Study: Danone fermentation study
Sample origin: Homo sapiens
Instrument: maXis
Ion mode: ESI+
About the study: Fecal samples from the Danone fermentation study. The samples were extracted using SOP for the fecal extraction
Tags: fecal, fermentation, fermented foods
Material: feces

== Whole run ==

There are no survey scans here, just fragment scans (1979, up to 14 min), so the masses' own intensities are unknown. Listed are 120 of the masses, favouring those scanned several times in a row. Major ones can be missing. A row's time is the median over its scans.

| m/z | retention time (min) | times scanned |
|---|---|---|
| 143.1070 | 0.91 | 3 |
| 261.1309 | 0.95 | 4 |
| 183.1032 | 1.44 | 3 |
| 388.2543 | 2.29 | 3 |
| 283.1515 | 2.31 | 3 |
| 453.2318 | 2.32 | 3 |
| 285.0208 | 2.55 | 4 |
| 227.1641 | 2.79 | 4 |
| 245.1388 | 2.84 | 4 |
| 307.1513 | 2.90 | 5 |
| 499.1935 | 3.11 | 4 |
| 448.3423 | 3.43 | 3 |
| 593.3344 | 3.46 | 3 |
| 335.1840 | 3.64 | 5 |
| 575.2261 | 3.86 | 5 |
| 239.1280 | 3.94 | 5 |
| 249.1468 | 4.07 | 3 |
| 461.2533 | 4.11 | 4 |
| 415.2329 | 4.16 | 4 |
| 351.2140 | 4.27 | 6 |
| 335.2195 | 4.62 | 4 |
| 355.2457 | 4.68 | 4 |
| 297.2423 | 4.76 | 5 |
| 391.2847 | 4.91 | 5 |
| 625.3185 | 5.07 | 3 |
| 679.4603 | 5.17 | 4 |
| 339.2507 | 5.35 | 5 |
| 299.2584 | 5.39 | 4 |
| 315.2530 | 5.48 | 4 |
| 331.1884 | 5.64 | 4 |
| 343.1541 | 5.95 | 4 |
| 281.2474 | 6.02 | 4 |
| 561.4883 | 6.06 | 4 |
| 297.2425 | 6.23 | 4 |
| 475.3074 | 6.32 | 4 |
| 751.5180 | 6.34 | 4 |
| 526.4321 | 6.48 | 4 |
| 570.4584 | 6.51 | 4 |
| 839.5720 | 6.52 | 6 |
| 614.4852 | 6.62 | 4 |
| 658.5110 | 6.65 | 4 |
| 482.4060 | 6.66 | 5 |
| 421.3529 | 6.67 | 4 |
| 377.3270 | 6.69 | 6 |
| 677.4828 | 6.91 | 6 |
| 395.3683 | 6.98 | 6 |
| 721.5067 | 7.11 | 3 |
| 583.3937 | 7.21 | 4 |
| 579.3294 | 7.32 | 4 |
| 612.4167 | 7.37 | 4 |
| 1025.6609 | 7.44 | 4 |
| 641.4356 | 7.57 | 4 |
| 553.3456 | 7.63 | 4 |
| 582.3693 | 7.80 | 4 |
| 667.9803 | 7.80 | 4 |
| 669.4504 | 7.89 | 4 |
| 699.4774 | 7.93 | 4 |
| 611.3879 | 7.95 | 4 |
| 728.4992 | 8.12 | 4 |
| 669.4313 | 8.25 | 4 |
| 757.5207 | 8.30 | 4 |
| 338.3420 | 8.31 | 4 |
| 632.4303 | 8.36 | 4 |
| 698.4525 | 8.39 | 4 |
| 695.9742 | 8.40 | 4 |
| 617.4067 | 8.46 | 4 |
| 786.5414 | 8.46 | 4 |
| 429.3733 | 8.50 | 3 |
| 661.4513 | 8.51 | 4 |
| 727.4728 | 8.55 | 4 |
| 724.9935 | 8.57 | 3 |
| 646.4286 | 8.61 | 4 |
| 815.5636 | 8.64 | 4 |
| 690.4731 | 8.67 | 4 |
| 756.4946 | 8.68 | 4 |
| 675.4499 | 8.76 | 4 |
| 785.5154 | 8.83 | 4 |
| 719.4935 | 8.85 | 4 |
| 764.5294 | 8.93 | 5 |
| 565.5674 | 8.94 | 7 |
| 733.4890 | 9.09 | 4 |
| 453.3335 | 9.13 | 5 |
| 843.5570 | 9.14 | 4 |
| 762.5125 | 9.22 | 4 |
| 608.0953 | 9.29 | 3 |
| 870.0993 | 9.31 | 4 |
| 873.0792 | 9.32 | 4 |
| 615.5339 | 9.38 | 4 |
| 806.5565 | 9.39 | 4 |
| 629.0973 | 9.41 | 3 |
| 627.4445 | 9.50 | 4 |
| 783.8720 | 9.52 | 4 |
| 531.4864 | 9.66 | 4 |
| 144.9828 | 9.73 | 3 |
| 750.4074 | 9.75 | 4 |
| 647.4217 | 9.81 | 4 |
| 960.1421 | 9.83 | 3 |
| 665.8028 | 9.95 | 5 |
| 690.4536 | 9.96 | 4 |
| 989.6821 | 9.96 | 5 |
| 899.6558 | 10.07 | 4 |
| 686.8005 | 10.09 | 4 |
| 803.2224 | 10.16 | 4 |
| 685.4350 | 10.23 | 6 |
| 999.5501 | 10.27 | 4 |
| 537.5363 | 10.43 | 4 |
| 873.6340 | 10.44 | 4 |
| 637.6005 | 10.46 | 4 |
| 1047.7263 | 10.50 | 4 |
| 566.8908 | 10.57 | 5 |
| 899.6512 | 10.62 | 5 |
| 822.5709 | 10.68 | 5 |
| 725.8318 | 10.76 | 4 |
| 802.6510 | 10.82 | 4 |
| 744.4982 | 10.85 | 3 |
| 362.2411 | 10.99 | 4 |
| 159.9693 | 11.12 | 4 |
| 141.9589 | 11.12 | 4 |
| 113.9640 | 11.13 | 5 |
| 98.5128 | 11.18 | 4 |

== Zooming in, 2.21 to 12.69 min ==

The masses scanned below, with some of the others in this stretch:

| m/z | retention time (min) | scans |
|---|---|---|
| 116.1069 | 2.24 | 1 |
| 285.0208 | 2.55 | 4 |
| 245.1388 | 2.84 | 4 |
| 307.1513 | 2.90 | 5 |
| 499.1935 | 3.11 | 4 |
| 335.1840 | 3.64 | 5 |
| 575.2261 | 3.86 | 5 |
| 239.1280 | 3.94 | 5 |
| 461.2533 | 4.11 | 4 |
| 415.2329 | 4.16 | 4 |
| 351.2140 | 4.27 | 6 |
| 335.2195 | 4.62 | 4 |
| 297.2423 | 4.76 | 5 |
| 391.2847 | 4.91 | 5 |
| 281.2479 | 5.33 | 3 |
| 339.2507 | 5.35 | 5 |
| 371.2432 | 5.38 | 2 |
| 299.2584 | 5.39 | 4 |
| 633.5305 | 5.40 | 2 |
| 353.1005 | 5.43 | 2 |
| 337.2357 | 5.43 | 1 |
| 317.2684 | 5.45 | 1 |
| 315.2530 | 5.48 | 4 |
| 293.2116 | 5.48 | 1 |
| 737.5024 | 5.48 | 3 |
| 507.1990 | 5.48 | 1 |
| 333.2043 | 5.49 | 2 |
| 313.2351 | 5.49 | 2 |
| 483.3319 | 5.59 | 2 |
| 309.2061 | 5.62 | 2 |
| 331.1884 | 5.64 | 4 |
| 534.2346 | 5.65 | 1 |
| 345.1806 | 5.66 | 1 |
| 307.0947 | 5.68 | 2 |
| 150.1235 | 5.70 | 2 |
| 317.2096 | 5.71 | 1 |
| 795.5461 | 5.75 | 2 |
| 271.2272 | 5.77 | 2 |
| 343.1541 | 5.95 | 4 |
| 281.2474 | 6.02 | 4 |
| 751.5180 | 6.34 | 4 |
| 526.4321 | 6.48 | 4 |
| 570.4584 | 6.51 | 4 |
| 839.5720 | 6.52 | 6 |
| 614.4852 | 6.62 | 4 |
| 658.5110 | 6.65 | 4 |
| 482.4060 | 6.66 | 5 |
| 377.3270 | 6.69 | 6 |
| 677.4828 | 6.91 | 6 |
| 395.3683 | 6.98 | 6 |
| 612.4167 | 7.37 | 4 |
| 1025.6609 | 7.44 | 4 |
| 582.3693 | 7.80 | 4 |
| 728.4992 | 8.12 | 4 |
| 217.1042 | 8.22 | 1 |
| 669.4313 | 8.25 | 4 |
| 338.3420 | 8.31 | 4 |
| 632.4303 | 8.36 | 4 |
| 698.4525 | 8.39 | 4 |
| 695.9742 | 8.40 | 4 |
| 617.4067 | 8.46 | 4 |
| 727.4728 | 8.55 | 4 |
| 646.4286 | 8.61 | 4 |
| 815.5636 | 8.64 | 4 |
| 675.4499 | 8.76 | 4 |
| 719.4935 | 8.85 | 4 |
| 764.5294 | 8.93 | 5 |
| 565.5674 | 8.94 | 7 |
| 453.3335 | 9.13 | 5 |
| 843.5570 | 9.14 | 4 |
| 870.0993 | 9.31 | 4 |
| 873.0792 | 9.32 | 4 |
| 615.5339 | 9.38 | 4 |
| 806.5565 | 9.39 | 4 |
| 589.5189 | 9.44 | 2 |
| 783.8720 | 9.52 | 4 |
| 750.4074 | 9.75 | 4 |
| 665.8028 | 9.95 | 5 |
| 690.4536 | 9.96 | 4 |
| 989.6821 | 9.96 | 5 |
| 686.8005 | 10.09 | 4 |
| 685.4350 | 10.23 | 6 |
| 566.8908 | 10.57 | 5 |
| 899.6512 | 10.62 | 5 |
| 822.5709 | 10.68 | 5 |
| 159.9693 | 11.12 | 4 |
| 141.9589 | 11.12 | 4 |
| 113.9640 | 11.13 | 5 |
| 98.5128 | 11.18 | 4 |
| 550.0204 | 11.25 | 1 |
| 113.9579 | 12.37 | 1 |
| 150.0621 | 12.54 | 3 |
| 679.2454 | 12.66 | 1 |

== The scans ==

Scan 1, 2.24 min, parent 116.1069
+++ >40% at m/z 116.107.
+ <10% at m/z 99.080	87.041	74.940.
The ion is C6H14NO+.

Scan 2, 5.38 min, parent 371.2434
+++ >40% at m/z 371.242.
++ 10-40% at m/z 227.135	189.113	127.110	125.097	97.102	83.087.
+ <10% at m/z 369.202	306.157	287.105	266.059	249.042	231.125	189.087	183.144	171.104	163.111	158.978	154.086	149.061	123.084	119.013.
Ion formula probably C20H35O6+. This scan alone may not settle the call.

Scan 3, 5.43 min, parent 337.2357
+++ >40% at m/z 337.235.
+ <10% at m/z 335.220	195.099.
Ion formula probably C18H34NaO4+.

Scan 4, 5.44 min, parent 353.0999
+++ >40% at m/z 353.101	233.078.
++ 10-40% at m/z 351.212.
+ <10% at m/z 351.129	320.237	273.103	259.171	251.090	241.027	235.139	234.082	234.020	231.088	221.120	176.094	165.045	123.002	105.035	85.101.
C18H18NaO6+; most likely C18H18O6 as [M+Na]+. No structure assigned. This scan alone may not settle the call. Estimated probability 0.91.
Peak assignments: 353.101 = C18H18NaO6+ precursor; 233.078 = C11H14NaO4+
Possible structures for C18H18O6 [M+Na]+ (probability): 4-(2-hydroxybenzoyl)oxybutyl 2-hydroxybenzoate, O=C(OCCCCOC(=O)c1ccccc1O)c1ccccc1O (in silico), p=14%; 3-(2-hydroxybenzoyl)oxybutyl 2-hydroxybenzoate, CC(CCOC(=O)c1ccccc1O)OC(=O)c1ccccc1O, p=5%; none of these, p=81%

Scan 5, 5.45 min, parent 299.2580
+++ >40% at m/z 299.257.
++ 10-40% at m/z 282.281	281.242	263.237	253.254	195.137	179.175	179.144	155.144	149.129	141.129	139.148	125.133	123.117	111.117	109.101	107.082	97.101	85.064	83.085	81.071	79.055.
The ion is C18H35O3+.

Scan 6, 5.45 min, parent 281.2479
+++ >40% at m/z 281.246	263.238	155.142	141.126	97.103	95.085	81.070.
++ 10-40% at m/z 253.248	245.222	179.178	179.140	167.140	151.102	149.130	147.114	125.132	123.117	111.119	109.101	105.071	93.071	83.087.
The ion is C18H33O2+. This scan alone may not settle the call. Much of the strong signal is not assigned to this ion.

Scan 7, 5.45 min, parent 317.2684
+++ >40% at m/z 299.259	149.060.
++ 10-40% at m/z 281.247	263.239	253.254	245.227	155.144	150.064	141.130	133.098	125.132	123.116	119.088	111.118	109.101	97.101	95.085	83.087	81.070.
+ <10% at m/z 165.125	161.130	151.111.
The ion is C18H37O4+.

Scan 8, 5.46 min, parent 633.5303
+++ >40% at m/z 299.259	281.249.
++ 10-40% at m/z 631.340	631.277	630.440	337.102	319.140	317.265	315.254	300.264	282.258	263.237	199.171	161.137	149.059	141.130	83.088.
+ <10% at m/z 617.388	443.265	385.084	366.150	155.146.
Ion formula probably C36H73O8+. Estimated probability 0.56.
Peak assignments: 315.254 = C18H35O4+; 299.259 = C18H35O3+; 281.249 = C18H33O2+; 263.237 = C18H31O+; 149.059 = C9H9O2+

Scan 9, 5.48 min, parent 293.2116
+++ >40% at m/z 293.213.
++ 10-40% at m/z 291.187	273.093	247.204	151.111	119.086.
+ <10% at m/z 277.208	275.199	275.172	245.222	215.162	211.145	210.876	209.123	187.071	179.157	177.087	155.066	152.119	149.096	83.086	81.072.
Fragments with one fitting formula: 119.086 C9H11+, 83.086 C6H11+.

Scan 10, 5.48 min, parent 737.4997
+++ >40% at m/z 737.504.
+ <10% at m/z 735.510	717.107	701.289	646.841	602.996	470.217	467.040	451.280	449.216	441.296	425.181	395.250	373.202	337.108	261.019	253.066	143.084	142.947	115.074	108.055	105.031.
The ion is C36H74NaO13+. This ion alone may not settle the call.

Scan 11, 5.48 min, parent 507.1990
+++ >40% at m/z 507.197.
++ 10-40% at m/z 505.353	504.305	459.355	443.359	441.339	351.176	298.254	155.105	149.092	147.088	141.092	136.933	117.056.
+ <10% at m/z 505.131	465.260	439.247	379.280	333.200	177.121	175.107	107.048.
Ion formula probably C27H32NaO8+. This ion alone may not settle the call.

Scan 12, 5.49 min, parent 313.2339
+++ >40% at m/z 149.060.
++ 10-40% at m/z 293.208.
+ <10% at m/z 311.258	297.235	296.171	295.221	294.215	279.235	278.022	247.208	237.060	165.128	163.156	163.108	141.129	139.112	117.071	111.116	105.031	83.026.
Unknown.

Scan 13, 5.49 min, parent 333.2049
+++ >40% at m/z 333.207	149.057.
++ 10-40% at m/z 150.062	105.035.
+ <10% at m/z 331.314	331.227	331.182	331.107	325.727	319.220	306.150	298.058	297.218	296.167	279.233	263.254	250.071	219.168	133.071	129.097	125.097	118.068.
The ion is C20H29O4+. This scan alone may not settle the call.

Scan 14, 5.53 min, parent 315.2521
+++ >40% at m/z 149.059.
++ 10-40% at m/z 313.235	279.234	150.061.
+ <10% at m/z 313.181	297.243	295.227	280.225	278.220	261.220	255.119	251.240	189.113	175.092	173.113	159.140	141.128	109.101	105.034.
C18H35O4+; most likely C18H34O4 as [M+H]+. No structure assigned.

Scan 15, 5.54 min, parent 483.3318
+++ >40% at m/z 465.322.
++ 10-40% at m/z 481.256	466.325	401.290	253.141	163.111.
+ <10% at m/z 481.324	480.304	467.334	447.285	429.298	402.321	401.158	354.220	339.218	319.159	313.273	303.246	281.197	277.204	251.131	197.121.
Ion formula probably C27H47O7+. This scan alone may not settle the call. Estimated probability 0.71.
Peak assignments: 465.322 = C27H45O6+ loss of H2O; 429.298 = C27H41O4+ loss of 3 H2O; 401.290 = C22H41O6+ loss of C5H6O; 313.273 = C19H37O3+; 281.197 = C13H29O6+; 163.111 = C11H15O+

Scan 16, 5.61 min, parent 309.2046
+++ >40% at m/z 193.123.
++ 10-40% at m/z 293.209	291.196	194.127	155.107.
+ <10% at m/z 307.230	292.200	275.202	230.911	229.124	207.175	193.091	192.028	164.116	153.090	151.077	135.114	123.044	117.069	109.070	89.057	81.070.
Probably FA 18:4;O2, C18H28O4, as [M+H]+. This scan alone may not settle the call. Estimated probability 0.77.
Peak assignments: 291.196 = C18H27O3+ loss of H2O; 193.123 = C12H17O2+; 155.107 = C9H15O2+; 153.090 = C9H13O2+; 123.044 = C7H7O2+; 81.070 = C6H9+

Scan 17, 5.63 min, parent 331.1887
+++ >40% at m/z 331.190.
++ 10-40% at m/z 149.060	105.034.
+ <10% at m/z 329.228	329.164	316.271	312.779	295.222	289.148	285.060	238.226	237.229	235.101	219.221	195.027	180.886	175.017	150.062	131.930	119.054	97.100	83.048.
Appears at about the same time as scan 16, and together they fit one molecule, C18H28O4, as [M+H]+ there and [M+Na]+ here. From this scan alone: Ion formula probably C20H27O4+. This scan alone may not settle the call. Estimated probability 0.87.
Peak assignments: 331.190 = C20H27O4+ precursor; 149.060 = C9H9O2+; 105.034 = C7H5O+

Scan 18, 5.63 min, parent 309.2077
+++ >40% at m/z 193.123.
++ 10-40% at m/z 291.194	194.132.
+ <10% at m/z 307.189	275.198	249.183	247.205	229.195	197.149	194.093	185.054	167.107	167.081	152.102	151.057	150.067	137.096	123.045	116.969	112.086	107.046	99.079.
Probably FA 18:4;O2, C18H28O4, as [M+H]+. This scan alone may not settle the call. Estimated probability 0.76.
Peak assignments: 291.194 = C18H27O3+ loss of H2O; 193.123 = C12H17O2+; 167.107 = C10H15O2+

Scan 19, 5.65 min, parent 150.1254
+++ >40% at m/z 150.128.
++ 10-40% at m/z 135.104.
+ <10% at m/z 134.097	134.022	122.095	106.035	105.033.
Ion formula probably C10H16N+. Estimated probability 0.86.
Peak assignments: 150.128 = C10H16N+ precursor; 135.104 = C9H13N+•; 134.097 = C9H12N+ loss of CH4

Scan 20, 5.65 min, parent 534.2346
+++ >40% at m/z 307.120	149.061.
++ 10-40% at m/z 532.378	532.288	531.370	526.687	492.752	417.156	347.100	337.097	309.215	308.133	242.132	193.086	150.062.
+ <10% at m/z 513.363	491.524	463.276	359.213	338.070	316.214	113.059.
The ion is C27H36NO10+. This scan alone may not settle the call.

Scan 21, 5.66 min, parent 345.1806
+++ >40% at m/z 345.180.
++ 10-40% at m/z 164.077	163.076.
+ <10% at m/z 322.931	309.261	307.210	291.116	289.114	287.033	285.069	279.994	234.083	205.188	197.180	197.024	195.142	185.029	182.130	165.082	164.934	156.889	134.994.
Ion formula probably C19H25N2O4+.

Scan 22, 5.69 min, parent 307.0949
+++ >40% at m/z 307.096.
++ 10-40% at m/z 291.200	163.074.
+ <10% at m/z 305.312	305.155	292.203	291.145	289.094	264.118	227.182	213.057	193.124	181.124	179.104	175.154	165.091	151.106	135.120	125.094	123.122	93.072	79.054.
Fragments with one fitting formula: 79.054 C6H7+.

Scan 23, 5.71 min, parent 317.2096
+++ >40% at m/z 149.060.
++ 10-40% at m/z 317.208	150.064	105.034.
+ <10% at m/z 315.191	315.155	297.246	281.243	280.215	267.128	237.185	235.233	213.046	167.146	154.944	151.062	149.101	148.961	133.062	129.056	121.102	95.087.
Ion formula probably C18H30NaO3+. This ion alone may not settle the call. Estimated probability 0.57.
Peak assignments: 317.208 = C18H30NaO3+ precursor; 149.060 = C9H9O2+; 105.034 = C7H5O+

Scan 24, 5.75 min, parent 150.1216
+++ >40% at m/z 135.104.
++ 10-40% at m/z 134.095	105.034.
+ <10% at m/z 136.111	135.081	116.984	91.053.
No annotation.

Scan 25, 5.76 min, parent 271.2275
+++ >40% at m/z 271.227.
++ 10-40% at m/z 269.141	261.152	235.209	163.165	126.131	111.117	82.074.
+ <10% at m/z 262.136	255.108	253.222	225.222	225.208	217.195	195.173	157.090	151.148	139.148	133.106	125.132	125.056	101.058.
Ion formula probably C16H31O3+.

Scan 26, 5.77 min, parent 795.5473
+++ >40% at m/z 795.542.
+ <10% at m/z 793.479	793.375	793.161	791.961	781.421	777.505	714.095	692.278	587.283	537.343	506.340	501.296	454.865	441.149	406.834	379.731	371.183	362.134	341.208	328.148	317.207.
Ion formula probably C39H80NaO14+. This ion alone may not settle the call.

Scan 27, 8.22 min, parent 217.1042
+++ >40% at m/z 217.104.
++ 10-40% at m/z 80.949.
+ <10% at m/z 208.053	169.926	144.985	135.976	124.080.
Reads as inorganic or metal-containing ion. This scan alone may not settle the call. Estimated probability 0.78.

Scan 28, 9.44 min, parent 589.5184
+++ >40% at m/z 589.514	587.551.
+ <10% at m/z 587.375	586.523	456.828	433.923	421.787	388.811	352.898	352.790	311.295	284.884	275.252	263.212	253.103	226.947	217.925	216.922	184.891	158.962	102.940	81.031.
Reads as inorganic or metal-containing ion. Estimated probability 0.65.

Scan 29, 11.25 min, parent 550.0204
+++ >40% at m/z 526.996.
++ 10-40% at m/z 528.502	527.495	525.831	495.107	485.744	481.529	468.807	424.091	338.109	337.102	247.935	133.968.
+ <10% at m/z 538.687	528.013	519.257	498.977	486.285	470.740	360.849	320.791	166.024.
Fragments with one fitting formula: 166.024 C6H4N3O3+.

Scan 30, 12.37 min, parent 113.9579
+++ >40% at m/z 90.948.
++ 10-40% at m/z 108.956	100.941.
Reads as inorganic or metal-containing ion. This scan alone may not settle the call. Estimated probability 0.57.

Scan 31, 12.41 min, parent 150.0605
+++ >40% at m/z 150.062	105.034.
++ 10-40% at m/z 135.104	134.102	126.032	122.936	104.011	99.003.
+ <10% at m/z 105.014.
Ion formula probably C7H10NaO2+. The selected precursor is its M+1 isotope peak.

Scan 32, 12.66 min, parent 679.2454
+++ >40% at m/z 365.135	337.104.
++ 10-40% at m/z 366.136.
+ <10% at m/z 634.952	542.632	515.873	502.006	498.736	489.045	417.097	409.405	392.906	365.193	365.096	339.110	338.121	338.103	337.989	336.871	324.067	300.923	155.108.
Ion formula probably C35H35N8O5S+. This scan alone may not settle the call. Estimated probability 0.72.
Possible structures for C35H34N8O5S [M+H]+ (probability): [C-]#[N+]C(=Cc1cc2c(s1)-c1ccc(N(C)CCOC(=O)NCc3ccc(COc4nc(N)nc5nc[nH]c45)cc3)cc1C2(C)C)C(=O)OC, p=20%; COC(=O)C(C#N)=Cc1cc2c(s1)-c1ccc(N(C)CCOC(=O)NCc3ccc(COc4nc(N)nc5nc[nH]c45)cc3)cc1C2(C)C, p=10%; none of these, p=70%

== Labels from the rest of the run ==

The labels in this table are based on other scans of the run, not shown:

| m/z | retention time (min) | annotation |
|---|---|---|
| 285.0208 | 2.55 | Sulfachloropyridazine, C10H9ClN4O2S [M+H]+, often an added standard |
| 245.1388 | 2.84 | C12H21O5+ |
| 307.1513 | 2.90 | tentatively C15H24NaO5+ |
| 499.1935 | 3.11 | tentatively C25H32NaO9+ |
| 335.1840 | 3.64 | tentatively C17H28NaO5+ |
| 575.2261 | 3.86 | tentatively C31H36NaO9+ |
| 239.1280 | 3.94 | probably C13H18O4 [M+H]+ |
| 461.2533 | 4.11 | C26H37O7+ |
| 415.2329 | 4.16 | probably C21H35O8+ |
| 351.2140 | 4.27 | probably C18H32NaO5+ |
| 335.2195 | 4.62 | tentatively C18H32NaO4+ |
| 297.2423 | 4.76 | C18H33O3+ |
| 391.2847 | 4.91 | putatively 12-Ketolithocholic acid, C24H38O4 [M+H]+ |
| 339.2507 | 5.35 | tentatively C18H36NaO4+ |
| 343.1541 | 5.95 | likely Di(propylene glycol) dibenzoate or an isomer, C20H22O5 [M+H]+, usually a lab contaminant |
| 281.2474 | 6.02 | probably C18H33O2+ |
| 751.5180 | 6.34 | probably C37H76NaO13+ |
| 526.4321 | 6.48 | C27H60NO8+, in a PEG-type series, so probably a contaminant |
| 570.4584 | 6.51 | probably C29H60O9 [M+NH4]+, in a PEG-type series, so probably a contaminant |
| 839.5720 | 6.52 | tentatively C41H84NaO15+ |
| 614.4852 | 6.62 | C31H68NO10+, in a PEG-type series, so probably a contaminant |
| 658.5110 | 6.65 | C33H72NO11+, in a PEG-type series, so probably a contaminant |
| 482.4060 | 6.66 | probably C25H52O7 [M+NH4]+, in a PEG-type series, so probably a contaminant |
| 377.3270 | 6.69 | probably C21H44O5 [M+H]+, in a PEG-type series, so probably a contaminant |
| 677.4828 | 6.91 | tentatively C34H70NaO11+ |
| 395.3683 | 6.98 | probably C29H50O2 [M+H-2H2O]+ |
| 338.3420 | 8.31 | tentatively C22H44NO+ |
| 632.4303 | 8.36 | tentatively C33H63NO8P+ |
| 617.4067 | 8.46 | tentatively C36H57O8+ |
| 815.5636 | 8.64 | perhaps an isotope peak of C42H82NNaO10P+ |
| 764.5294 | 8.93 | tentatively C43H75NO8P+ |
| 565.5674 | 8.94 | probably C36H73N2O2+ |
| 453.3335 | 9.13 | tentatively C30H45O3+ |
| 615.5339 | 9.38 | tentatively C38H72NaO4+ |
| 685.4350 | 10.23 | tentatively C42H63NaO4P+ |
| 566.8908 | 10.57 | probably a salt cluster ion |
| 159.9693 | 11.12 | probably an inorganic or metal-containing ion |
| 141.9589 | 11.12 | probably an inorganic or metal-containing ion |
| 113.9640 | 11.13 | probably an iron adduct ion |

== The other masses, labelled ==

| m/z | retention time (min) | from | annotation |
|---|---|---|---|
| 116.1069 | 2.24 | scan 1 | probably C6H14NO+ |
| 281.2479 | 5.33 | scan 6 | probably C18H33O2+ (the spectrum may be mixed) |
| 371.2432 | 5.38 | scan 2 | tentatively C20H35O6+ |
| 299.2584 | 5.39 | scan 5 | probably C18H35O3+ |
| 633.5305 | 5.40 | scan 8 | tentatively C36H73O8+ |
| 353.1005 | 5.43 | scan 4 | probably C18H18O6 [M+Na]+ |
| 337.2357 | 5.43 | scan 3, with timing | probably [M+Na]+ of the molecule that gives 315.2530 (C18H34O4) |
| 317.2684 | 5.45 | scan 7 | probably C18H37O4+ |
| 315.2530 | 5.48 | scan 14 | probably C18H34O4 [M+H]+ |
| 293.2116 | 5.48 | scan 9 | no label |
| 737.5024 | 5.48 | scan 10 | probably C36H74NaO13+ |
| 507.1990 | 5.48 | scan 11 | tentatively C27H32NaO8+ |
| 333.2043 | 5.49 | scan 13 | probably C20H29O4+ |
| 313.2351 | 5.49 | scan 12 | no label |
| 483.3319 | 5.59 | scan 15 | tentatively C27H47O7+ |
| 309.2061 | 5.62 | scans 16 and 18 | likely FA 18:4;O2, C18H28O4 [M+H]+ |
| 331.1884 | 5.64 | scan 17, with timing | tentatively C20H27O4+, though it may just be [M+Na]+ of the molecule that gives 309.2061 (likely FA 18:4;O2) |
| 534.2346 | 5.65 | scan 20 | probably C27H36NO10+ |
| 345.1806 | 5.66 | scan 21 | tentatively C19H25N2O4+ |
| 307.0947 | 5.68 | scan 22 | no label |
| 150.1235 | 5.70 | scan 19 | tentatively C10H16N+ |
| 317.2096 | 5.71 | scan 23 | tentatively C18H30NaO3+ |
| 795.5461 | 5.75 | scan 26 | tentatively C39H80NaO14+ |
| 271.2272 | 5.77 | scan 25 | tentatively C16H31O3+ |
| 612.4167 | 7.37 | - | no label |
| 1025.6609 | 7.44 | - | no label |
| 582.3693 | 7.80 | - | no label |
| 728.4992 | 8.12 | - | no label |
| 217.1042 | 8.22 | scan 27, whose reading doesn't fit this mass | no label |
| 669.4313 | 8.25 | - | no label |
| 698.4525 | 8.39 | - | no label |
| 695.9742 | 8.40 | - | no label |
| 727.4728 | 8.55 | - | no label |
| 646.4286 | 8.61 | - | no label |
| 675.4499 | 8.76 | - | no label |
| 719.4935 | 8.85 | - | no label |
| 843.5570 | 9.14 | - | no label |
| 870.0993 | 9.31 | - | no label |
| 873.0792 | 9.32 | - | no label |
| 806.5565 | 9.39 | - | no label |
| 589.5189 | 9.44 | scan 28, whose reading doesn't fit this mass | no label |
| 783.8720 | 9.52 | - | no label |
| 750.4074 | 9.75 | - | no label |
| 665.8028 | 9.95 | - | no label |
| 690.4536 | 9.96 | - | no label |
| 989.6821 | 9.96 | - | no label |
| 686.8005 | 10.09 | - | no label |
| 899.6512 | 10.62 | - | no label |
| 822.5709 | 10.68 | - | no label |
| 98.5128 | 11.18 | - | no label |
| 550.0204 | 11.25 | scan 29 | no label |
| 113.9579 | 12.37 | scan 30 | probably an inorganic or metal-containing ion |
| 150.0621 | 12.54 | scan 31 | perhaps an isotope peak of C7H10NaO2+ |
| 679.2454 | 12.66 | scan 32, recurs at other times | tentatively C35H35N8O5S+ (perhaps background, or a peak's tail) |

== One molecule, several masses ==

- At 5.48 min, 2 masses probably come from one molecule, C18H34O4: 315.2530 [M+H]+ and 337.2357 [M+Na]+.